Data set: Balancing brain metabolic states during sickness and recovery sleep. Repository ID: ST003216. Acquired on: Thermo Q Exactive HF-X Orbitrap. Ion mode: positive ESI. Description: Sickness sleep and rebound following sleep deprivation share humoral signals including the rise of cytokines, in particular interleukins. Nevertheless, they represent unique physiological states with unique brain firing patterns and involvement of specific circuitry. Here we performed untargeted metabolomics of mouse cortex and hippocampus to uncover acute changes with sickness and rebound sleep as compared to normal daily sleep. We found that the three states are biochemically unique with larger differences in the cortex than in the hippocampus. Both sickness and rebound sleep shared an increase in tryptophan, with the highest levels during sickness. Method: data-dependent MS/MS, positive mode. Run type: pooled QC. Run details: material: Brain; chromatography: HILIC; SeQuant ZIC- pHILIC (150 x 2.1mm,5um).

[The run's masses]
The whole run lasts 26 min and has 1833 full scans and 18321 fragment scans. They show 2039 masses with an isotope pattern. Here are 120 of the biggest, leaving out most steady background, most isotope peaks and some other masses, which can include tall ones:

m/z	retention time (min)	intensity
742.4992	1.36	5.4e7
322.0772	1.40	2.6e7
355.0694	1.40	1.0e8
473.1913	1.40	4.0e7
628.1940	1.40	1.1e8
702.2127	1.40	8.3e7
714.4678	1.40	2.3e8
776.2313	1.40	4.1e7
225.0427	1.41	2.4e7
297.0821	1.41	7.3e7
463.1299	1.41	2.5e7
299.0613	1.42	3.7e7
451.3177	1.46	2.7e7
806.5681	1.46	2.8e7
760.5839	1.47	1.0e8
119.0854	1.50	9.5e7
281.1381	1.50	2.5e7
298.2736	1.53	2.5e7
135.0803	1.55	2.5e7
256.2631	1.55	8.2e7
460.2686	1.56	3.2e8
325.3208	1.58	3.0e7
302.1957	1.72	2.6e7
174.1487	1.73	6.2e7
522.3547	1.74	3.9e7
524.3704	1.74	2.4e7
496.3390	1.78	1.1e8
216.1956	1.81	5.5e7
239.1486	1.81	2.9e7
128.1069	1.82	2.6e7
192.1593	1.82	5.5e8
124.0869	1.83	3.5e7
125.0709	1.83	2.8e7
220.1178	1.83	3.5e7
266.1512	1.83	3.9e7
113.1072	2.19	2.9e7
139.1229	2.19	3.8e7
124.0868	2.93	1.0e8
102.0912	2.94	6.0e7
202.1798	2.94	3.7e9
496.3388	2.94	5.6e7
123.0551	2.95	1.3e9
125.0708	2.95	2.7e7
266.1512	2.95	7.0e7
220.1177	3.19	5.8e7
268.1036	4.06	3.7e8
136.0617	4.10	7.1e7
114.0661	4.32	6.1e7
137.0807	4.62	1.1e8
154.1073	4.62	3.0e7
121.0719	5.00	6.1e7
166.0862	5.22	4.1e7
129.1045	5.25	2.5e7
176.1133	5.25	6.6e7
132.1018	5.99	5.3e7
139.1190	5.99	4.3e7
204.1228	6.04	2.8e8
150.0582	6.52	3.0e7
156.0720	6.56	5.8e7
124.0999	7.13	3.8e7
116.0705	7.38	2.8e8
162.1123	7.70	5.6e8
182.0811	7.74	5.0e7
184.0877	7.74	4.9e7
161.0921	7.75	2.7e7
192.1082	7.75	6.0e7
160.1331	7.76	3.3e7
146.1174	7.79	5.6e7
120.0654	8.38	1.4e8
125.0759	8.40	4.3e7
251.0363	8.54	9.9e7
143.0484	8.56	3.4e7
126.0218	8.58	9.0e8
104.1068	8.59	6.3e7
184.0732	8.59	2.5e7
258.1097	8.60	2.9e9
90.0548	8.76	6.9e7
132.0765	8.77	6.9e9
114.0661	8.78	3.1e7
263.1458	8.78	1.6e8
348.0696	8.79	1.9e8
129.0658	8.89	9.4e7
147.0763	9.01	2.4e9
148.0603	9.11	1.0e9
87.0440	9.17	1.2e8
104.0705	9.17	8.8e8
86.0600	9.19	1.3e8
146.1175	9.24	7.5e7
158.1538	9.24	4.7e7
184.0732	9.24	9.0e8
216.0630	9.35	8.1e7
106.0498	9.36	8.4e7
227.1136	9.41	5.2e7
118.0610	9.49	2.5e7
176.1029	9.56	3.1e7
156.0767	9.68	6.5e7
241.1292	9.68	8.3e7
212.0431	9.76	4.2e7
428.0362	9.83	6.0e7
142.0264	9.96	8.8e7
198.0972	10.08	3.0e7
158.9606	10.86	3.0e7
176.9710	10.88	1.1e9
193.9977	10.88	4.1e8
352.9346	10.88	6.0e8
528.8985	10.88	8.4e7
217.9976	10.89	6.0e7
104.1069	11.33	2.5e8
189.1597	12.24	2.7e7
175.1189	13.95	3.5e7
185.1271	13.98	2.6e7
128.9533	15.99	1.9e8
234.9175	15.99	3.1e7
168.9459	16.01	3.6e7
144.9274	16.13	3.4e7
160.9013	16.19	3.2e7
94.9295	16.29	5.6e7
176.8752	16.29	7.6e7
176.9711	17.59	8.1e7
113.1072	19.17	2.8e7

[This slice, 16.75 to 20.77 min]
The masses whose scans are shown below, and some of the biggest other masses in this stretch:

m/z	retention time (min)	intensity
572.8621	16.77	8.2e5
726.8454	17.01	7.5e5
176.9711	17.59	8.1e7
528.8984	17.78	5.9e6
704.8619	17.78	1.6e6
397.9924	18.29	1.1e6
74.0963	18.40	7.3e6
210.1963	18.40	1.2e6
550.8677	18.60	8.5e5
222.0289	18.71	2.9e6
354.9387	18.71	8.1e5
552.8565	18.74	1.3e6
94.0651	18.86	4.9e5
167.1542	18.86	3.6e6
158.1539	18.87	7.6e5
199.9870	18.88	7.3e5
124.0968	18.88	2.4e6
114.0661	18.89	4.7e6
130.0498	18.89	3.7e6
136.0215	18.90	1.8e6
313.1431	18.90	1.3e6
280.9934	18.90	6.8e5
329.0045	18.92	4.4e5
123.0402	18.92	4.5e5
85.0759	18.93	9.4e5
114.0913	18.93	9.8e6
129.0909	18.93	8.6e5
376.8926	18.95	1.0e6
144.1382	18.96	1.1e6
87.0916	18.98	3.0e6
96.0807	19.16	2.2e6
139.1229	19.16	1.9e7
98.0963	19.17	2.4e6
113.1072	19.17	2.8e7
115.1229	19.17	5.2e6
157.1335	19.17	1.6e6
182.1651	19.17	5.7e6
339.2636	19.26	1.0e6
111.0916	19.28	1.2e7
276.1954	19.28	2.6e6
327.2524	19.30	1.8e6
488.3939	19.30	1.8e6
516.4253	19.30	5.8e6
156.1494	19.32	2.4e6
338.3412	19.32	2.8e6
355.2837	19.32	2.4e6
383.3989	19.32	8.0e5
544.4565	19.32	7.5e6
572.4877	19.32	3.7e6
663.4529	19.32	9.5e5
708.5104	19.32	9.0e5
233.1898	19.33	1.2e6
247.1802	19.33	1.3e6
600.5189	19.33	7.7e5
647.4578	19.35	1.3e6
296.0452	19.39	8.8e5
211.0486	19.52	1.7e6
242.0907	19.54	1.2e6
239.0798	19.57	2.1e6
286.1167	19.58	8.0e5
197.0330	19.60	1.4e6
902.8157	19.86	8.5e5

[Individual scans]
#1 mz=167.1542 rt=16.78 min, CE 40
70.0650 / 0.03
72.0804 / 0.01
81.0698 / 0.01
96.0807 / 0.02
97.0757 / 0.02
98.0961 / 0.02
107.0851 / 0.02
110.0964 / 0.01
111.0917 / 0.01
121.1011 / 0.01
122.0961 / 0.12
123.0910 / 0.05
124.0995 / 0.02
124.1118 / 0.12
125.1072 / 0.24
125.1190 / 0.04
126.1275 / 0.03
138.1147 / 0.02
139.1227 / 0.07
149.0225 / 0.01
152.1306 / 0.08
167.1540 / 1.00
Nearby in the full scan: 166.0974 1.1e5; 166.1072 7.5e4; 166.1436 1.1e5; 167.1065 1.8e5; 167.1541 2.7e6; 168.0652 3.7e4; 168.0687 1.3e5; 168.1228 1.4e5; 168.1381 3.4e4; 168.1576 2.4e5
Composition C10H19N2+; not identified further.
Assigned peaks: 167.1540 = precursor; 139.1227 = C8H15N2+ loss of C2H4; 126.1275 = C8H16N+ loss of C2H3N; 125.1072 = C7H13N2+ loss of C3H6; 124.1118 = C8H14N+ loss of C2H5N; 123.0910 = C7H11N2+ loss of C3H8; 122.0961 = C8H12N+ loss of C2H7N; 121.1011 = C9H13+ loss of CH6N2; 110.0964 = C7H12N+ loss of C3H7N; 107.0851 = C8H11+ loss of C2H8N2; 98.0961 = C6H12N+ loss of C4H7N; 97.0757 = C5H9N2+ loss of C5H10; 96.0807 = C6H10N+ loss of C4H9N; 81.0698 = C6H9+ loss of C4H10N2; 70.0650 = C4H8N+ loss of C6H11N

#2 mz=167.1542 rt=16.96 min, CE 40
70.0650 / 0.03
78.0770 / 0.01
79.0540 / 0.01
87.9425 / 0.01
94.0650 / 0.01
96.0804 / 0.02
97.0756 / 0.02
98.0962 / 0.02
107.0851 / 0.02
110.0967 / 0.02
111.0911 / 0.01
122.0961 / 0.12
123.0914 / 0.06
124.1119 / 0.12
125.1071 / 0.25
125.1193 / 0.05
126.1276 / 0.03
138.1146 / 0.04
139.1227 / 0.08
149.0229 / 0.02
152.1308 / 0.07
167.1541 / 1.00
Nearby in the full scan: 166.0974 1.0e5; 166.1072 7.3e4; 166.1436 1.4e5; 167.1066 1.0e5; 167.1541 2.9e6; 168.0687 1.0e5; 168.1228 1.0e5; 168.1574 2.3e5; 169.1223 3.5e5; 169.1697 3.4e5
Composition C10H19N2+; not identified further.
Assigned peaks: 167.1541 = precursor; 139.1227 = C8H15N2+ loss of C2H4; 126.1276 = C8H16N+ loss of C2H3N; 125.1071 = C7H13N2+ loss of C3H6; 124.1119 = C8H14N+ loss of C2H5N; 123.0914 = C7H11N2+ loss of C3H8; 122.0961 = C8H12N+ loss of C2H7N; 111.0911 = C6H11N2+ loss of C4H8; 110.0967 = C7H12N+ loss of C3H7N; 107.0851 = C8H11+ loss of C2H8N2; 98.0962 = C6H12N+ loss of C4H7N; 97.0756 = C5H9N2+ loss of C5H10; 96.0804 = C6H10N+ loss of C4H9N; 94.0650 = C6H8N+ loss of C4H11N; 70.0650 = C4H8N+ loss of C6H11N

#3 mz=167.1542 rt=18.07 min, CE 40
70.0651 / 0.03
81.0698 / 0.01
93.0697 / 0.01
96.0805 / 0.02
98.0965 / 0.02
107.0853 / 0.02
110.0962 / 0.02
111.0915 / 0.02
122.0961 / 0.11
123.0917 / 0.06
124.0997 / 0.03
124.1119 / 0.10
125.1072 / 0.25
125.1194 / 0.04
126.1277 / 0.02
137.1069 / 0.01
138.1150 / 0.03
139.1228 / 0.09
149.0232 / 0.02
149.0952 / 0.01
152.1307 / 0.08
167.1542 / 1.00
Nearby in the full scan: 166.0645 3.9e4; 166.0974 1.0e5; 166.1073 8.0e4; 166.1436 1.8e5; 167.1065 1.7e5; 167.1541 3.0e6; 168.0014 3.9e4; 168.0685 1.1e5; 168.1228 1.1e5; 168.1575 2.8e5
Composition C10H19N2+; not identified further.
Assigned peaks: 167.1542 = precursor; 139.1228 = C8H15N2+ loss of C2H4; 137.1069 = C8H13N2+ loss of C2H6; 126.1277 = C8H16N+ loss of C2H3N; 125.1072 = C7H13N2+ loss of C3H6; 124.1119 = C8H14N+ loss of C2H5N; 123.0917 = C7H11N2+ loss of C3H8; 122.0961 = C8H12N+ loss of C2H7N; 111.0915 = C6H11N2+ loss of C4H8; 110.0962 = C7H12N+ loss of C3H7N; 107.0853 = C8H11+ loss of C2H8N2; 98.0965 = C6H12N+ loss of C4H7N; 96.0805 = C6H10N+ loss of C4H9N; 81.0698 = C6H9+ loss of C4H10N2; 70.0651 = C4H8N+ loss of C6H11N

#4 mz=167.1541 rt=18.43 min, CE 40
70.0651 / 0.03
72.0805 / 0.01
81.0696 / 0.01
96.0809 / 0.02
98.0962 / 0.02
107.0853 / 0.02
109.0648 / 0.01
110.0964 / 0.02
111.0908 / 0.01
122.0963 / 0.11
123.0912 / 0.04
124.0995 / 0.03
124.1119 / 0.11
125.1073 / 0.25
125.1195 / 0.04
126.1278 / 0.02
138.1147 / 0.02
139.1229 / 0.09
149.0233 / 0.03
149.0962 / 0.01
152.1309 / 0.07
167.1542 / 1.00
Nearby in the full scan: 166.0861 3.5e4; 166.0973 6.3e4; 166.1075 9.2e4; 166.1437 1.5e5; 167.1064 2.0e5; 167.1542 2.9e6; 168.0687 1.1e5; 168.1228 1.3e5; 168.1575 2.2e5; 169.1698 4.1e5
Composition C10H19N2+; not identified further.
Assigned peaks: 167.1542 = precursor; 139.1229 = C8H15N2+ loss of C2H4; 126.1278 = C8H16N+ loss of C2H3N; 125.1073 = C7H13N2+ loss of C3H6; 124.1119 = C8H14N+ loss of C2H5N; 123.0912 = C7H11N2+ loss of C3H8; 122.0963 = C8H12N+ loss of C2H7N; 110.0964 = C7H12N+ loss of C3H7N; 107.0853 = C8H11+ loss of C2H8N2; 98.0962 = C6H12N+ loss of C4H7N; 96.0809 = C6H10N+ loss of C4H9N; 81.0696 = C6H9+ loss of C4H10N2; 72.0805 = C4H10N+ loss of C6H9N; 70.0651 = C4H8N+ loss of C6H11N

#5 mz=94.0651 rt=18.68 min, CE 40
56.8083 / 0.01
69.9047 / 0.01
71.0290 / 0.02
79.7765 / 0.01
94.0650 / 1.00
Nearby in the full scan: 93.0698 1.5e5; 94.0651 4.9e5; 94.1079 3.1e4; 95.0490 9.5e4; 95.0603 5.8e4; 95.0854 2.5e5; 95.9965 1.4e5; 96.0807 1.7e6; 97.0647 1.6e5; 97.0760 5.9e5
Tentative composition C6H8N+. Possibly formed in the source.

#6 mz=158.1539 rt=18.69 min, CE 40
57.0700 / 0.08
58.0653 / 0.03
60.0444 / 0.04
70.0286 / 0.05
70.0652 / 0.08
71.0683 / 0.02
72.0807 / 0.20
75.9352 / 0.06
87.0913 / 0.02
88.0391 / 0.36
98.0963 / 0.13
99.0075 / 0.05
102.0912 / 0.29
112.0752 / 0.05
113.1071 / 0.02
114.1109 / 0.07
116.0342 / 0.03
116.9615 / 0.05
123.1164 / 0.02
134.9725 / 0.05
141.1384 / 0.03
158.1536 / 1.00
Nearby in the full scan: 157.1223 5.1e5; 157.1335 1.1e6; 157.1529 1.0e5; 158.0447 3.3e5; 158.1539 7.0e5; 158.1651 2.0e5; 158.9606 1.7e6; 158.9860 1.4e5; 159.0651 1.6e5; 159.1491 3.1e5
Ion C9H20NO+, likely [M+H]+ of C9H19NO; structure open. The spectrum may be mixed.
Assigned peaks: 158.1536 = precursor; 123.1164 = C9H15+ loss of H2O + NH3; 102.0912 = C5H12NO+ loss of C4H8; 98.0963 = C6H12N+ loss of C3H8O; 72.0807 = C4H10N+ loss of C5H10O; 70.0652 = C4H8N+ loss of C5H12O; 60.0444 = C2H6NO+ loss of C7H14; 58.0653 = C3H8N+ loss of C6H12O; 57.0700 = C4H9+ loss of C5H11NO

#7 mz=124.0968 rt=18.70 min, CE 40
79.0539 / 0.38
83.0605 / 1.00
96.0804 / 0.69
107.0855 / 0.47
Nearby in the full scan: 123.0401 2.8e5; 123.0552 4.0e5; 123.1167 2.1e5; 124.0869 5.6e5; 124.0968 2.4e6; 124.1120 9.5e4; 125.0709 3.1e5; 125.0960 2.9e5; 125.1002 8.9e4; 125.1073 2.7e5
Tentative composition C4H14NO3+.

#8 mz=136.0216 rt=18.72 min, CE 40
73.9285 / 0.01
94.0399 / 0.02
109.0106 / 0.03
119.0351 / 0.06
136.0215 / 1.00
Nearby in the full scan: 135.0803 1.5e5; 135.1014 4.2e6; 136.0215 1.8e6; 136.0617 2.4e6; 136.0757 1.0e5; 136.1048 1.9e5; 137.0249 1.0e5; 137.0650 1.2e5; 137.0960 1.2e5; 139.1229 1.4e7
Tentative composition C7H6NS+. The spectrum may be mixed.

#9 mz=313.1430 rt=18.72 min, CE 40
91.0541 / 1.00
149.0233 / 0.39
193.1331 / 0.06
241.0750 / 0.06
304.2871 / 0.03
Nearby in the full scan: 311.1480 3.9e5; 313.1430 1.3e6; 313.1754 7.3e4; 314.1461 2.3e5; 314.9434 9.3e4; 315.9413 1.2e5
[M+H]+ of C19H20O4; probably Benzyl butyl phthalate, CCCCOC(=O)c1ccccc1C(=O)OCc1ccccc1 or a near isomer. Likely class: Benzene and substituted derivatives.
Assigned peaks: 149.0233 = C8H5O3+ loss of C11H16O; 91.0541 = C7H7+

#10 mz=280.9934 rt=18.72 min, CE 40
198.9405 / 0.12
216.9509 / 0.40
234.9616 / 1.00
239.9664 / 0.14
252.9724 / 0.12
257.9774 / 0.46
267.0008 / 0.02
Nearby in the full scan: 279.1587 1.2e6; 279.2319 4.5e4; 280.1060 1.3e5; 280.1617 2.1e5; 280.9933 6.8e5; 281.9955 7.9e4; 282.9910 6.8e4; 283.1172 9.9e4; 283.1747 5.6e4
Likely inorganic or metal-containing ion.

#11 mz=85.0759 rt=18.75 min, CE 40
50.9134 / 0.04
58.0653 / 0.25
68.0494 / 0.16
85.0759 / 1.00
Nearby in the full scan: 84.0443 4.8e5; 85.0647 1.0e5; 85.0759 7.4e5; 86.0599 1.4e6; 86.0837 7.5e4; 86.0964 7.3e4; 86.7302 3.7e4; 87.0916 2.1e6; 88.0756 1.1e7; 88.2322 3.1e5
Composition C4H9N2+; not identified further.
Assigned peaks: 85.0759 = precursor; 68.0494 = C4H6N+ loss of NH3; 58.0653 = C3H8N+ loss of HCN

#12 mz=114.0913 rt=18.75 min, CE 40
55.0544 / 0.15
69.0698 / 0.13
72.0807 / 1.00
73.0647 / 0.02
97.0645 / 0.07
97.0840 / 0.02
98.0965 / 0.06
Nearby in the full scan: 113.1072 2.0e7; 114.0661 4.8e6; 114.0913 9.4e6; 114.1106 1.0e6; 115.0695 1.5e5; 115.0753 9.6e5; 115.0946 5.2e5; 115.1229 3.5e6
Composition C6H12NO+; not identified further.
Assigned peaks: 97.0645 = C6H9O+ loss of NH3; 72.0807 = C4H10N+ loss of C2H2O; 69.0698 = C5H9+ loss of CH3NO; 55.0544 = C4H7+ loss of C2H5NO

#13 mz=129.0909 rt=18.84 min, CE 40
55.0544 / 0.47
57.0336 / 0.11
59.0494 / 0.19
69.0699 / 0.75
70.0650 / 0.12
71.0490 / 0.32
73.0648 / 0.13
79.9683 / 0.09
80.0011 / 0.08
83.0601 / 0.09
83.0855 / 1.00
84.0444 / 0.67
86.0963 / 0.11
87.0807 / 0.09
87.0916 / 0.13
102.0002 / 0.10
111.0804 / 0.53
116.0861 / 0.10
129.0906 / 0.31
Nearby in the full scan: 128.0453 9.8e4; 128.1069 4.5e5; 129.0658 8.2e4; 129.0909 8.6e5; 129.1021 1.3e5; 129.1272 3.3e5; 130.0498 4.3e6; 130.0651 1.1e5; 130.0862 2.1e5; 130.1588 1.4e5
Mass differences fit H2O to 111.0804, CH2O2 to 83.0855, C2H4O2 to 69.0699. Fragments with one fitting formula: 111.0804 C7H11O+, 87.0916 C4H11N2+, 87.0807 C5H11O+, 84.0444 C4H6NO+, 83.0855 C6H11+, 83.0601 C4H7N2+, 73.0648 C4H9O+, 71.0490 C4H7O+, 70.0650 C4H8N+, 69.0699 C5H9+, 59.0494 C3H7O+, 57.0336 C3H5O+, 55.0544 C4H7+. Possible markers: 84.0444 (glutamate or glutamine fragment).

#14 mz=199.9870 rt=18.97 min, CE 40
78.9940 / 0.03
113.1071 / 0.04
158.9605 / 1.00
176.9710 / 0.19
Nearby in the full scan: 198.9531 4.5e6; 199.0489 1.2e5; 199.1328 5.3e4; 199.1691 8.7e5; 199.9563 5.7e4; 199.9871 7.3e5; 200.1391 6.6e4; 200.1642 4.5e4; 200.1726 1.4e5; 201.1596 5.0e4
Tentative composition C3H8NO5P2+.
Assigned peaks: 158.9605 = CH5O5P2+ loss of C2H3N

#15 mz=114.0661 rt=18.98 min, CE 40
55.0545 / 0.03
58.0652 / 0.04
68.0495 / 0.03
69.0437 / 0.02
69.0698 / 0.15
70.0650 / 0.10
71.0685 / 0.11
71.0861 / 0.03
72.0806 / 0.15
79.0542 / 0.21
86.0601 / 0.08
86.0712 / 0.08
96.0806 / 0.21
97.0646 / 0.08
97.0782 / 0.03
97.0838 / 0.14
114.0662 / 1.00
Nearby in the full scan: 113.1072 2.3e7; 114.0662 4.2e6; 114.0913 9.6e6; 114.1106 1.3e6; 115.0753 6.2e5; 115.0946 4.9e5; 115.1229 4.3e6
Composition C4H8N3O+; not identified further. The spectrum may be mixed.

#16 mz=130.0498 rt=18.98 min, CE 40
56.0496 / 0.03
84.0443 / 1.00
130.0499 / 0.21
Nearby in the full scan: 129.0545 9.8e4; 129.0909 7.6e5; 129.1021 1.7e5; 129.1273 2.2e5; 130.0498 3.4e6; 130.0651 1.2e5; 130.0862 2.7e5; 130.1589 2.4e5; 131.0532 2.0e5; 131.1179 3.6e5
Ion C5H8NO3+, likely [M+H]+ of C5H7NO3; structure open.
Structure candidates for C5H7NO3 [M+H]+, most likely first: Pyroglutamic acid, O=C1CCC(C(=O)O)N1, p=0.30; 2-methylidene-1,3-oxazolidine-4-carboxylic acid, C=C1NC(C(=O)O)CO1, p=0.05; other, p=0.65
Assigned peaks: 130.0499 = precursor; 84.0443 = C4H6NO+ loss of CH2O2

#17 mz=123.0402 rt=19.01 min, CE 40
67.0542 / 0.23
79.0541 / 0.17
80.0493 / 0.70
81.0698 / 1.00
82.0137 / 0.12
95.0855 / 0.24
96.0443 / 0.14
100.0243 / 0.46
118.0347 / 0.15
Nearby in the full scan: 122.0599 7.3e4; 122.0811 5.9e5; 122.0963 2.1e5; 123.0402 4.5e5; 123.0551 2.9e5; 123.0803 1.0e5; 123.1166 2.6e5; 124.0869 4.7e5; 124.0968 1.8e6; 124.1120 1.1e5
Fragments with one fitting formula: 67.0542 C5H7+. The spectrum may be mixed.

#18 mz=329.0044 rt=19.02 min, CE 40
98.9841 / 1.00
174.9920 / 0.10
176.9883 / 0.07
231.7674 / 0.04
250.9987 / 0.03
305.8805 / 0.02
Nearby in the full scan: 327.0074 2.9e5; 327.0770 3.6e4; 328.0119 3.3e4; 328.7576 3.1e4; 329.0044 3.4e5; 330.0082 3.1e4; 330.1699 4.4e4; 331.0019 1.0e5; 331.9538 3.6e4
Tentative composition C9H19Cl3O4P+. The selected precursor is its M+2 isotope peak.

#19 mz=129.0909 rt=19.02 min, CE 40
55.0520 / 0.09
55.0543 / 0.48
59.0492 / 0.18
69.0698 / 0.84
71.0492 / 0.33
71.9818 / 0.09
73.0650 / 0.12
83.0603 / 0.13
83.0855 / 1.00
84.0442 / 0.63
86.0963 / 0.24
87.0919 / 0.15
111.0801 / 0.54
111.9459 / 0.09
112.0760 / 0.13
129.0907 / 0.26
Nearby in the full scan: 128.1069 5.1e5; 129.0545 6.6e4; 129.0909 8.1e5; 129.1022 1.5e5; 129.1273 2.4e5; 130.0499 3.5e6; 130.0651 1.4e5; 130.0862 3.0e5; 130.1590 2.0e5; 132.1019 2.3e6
Mass differences fit H2O to 111.0801, CH2O2 to 83.0855, C2H4O2 to 69.0698. Fragments with one fitting formula: 111.0801 C7H11O+, 87.0919 C4H11N2+, 84.0442 C4H6NO+, 83.0855 C6H11+, 83.0603 C4H7N2+, 73.0650 C4H9O+, 71.0492 C4H7O+, 69.0698 C5H9+, 59.0492 C3H7O+, 55.0543 C4H7+. Possible markers: 84.0442 (glutamate or glutamine fragment).

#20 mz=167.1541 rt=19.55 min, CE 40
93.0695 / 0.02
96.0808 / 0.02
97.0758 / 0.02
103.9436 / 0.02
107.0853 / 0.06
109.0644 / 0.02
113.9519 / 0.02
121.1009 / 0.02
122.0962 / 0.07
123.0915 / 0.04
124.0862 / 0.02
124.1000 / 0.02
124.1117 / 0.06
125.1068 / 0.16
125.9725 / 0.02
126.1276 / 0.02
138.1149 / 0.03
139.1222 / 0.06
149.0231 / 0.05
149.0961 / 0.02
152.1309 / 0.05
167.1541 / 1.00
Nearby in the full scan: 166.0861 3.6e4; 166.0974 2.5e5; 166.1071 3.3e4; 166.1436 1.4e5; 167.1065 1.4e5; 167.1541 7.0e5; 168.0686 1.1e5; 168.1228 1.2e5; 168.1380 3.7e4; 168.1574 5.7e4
Composition C10H19N2+; not identified further.
Assigned peaks: 167.1541 = precursor; 139.1222 = C8H15N2+ loss of C2H4; 126.1276 = C8H16N+ loss of C2H3N; 125.1068 = C7H13N2+ loss of C3H6; 124.1117 = C8H14N+ loss of C2H5N; 123.0915 = C7H11N2+ loss of C3H8; 122.0962 = C8H12N+ loss of C2H7N; 121.1009 = C9H13+ loss of CH6N2; 107.0853 = C8H11+ loss of C2H8N2; 97.0758 = C5H9N2+ loss of C5H10; 96.0808 = C6H10N+ loss of C4H9N; 93.0695 = C7H9+ loss of C3H10N2

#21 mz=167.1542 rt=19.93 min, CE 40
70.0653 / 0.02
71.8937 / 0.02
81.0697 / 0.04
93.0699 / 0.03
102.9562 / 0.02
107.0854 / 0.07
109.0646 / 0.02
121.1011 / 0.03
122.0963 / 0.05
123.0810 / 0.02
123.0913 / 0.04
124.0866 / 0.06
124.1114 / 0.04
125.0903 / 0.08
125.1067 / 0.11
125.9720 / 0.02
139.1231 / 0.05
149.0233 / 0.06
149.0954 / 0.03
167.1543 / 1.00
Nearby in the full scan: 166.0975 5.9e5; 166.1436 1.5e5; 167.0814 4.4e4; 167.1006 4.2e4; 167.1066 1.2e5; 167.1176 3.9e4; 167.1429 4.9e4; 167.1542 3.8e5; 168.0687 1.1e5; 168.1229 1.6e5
Composition C10H19N2+; not identified further.
Assigned peaks: 167.1543 = precursor; 139.1231 = C8H15N2+ loss of C2H4; 125.1067 = C7H13N2+ loss of C3H6; 124.1114 = C8H14N+ loss of C2H5N; 123.0913 = C7H11N2+ loss of C3H8; 122.0963 = C8H12N+ loss of C2H7N; 121.1011 = C9H13+ loss of CH6N2; 107.0854 = C8H11+ loss of C2H8N2; 93.0699 = C7H9+ loss of C3H10N2; 81.0697 = C6H9+ loss of C4H10N2; 70.0653 = C4H8N+ loss of C6H11N

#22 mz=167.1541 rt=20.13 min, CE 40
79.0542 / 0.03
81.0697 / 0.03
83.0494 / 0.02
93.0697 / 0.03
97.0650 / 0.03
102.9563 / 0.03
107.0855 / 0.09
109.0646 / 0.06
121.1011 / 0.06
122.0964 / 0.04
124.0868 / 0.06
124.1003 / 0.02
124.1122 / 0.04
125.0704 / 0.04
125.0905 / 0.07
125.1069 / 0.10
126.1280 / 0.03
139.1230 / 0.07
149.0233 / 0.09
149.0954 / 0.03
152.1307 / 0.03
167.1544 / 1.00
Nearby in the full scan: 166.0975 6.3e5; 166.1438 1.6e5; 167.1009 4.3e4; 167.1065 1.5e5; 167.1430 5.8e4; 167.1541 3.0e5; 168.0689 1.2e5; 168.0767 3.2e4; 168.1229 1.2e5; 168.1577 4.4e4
Tentative composition C10H19N2+. The spectrum may be mixed.
Assigned peaks: 167.1544 = precursor; 139.1230 = C8H15N2+ loss of C2H4; 126.1280 = C8H16N+ loss of C2H3N; 125.1069 = C7H13N2+ loss of C3H6; 124.1122 = C8H14N+ loss of C2H5N; 122.0964 = C8H12N+ loss of C2H7N; 121.1011 = C9H13+ loss of CH6N2; 107.0855 = C8H11+ loss of C2H8N2; 93.0697 = C7H9+ loss of C3H10N2; 81.0697 = C6H9+ loss of C4H10N2; 79.0542 = C6H7+ loss of C4H12N2

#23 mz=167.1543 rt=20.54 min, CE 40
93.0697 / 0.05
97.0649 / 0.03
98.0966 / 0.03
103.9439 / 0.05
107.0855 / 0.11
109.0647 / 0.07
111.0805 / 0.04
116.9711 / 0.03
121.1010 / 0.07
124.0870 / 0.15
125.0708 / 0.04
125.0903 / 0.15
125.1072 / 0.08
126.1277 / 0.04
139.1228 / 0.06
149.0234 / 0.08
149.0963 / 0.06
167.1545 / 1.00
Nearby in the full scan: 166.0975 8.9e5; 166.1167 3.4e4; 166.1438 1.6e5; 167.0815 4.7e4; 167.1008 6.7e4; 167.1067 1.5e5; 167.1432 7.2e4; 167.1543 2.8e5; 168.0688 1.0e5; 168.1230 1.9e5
Tentative composition C10H19N2+. The spectrum may be mixed.

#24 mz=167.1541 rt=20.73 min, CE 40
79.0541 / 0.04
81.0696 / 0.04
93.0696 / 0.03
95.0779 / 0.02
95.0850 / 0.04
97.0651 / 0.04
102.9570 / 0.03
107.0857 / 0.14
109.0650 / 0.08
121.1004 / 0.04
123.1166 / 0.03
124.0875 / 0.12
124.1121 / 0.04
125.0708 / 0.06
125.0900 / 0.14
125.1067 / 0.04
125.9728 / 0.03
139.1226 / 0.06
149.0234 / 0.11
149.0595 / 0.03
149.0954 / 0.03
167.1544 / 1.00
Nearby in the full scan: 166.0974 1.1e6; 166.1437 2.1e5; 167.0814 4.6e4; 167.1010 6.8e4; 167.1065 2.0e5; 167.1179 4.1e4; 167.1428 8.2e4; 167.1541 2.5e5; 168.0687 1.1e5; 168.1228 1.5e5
Tentative composition C10H19N2+. The spectrum may be mixed.

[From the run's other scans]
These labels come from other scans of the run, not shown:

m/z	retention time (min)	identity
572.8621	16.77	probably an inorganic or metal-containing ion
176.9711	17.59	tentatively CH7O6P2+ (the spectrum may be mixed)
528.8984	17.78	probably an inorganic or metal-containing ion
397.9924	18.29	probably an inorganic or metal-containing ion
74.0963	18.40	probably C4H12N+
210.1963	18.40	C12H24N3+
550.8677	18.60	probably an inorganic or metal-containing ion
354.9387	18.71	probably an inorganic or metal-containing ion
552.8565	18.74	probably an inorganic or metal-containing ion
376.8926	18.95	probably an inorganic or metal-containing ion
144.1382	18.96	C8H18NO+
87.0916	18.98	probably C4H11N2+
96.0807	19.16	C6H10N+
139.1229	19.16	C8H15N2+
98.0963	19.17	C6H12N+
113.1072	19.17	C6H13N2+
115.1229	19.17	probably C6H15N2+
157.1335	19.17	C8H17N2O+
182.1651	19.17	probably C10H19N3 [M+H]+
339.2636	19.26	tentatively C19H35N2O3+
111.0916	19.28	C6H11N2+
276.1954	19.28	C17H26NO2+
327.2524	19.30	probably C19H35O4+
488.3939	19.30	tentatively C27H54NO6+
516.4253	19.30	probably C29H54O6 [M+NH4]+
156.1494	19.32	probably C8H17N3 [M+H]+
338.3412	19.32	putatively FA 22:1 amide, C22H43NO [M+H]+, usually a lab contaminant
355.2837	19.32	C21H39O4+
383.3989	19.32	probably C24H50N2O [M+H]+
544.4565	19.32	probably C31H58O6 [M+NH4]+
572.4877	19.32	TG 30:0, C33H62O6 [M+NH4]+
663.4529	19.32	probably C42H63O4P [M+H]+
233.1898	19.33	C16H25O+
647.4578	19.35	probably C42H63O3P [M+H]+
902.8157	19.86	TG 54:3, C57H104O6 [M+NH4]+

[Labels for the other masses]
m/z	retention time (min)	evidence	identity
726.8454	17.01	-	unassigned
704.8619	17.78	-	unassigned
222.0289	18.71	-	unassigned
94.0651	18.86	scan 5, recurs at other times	tentatively C6H8N+ (perhaps background, or a peak's tail)
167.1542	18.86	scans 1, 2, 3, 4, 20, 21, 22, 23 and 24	C10H19N2+
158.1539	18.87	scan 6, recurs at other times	probably C9H19NO [M+H]+ (the spectrum may be mixed) (perhaps background, or a peak's tail)
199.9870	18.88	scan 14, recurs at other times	tentatively C3H8NO5P2+ (perhaps background, or a peak's tail)
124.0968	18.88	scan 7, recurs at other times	tentatively C4H14NO3+ (perhaps background, or a peak's tail)
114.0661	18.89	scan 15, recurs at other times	probably C4H8N3O+ (the spectrum may be mixed) (perhaps background, or a peak's tail)
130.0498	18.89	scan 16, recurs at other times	probably C5H7NO3 [M+H]+ (perhaps background, or a peak's tail)
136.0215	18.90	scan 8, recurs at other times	tentatively C7H6NS+ (the spectrum may be mixed) (perhaps background, or a peak's tail)
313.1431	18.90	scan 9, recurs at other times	likely Benzyl butyl phthalate or an isomer, C19H20O4 [M+H]+, usually a lab contaminant (perhaps background, or a peak's tail)
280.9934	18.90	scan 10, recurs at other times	probably an inorganic or metal-containing ion (perhaps background, or a peak's tail)
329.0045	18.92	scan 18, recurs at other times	perhaps an isotope peak of C9H19Cl3O4P+ (perhaps background, or a peak's tail)
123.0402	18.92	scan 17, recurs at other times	unassigned (perhaps background, or a peak's tail)
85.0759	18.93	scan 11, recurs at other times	C4H9N2+ (perhaps background, or a peak's tail)
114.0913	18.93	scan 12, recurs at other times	C6H12NO+ (perhaps background, or a peak's tail)
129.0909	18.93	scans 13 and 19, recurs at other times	unassigned (perhaps background, or a peak's tail)
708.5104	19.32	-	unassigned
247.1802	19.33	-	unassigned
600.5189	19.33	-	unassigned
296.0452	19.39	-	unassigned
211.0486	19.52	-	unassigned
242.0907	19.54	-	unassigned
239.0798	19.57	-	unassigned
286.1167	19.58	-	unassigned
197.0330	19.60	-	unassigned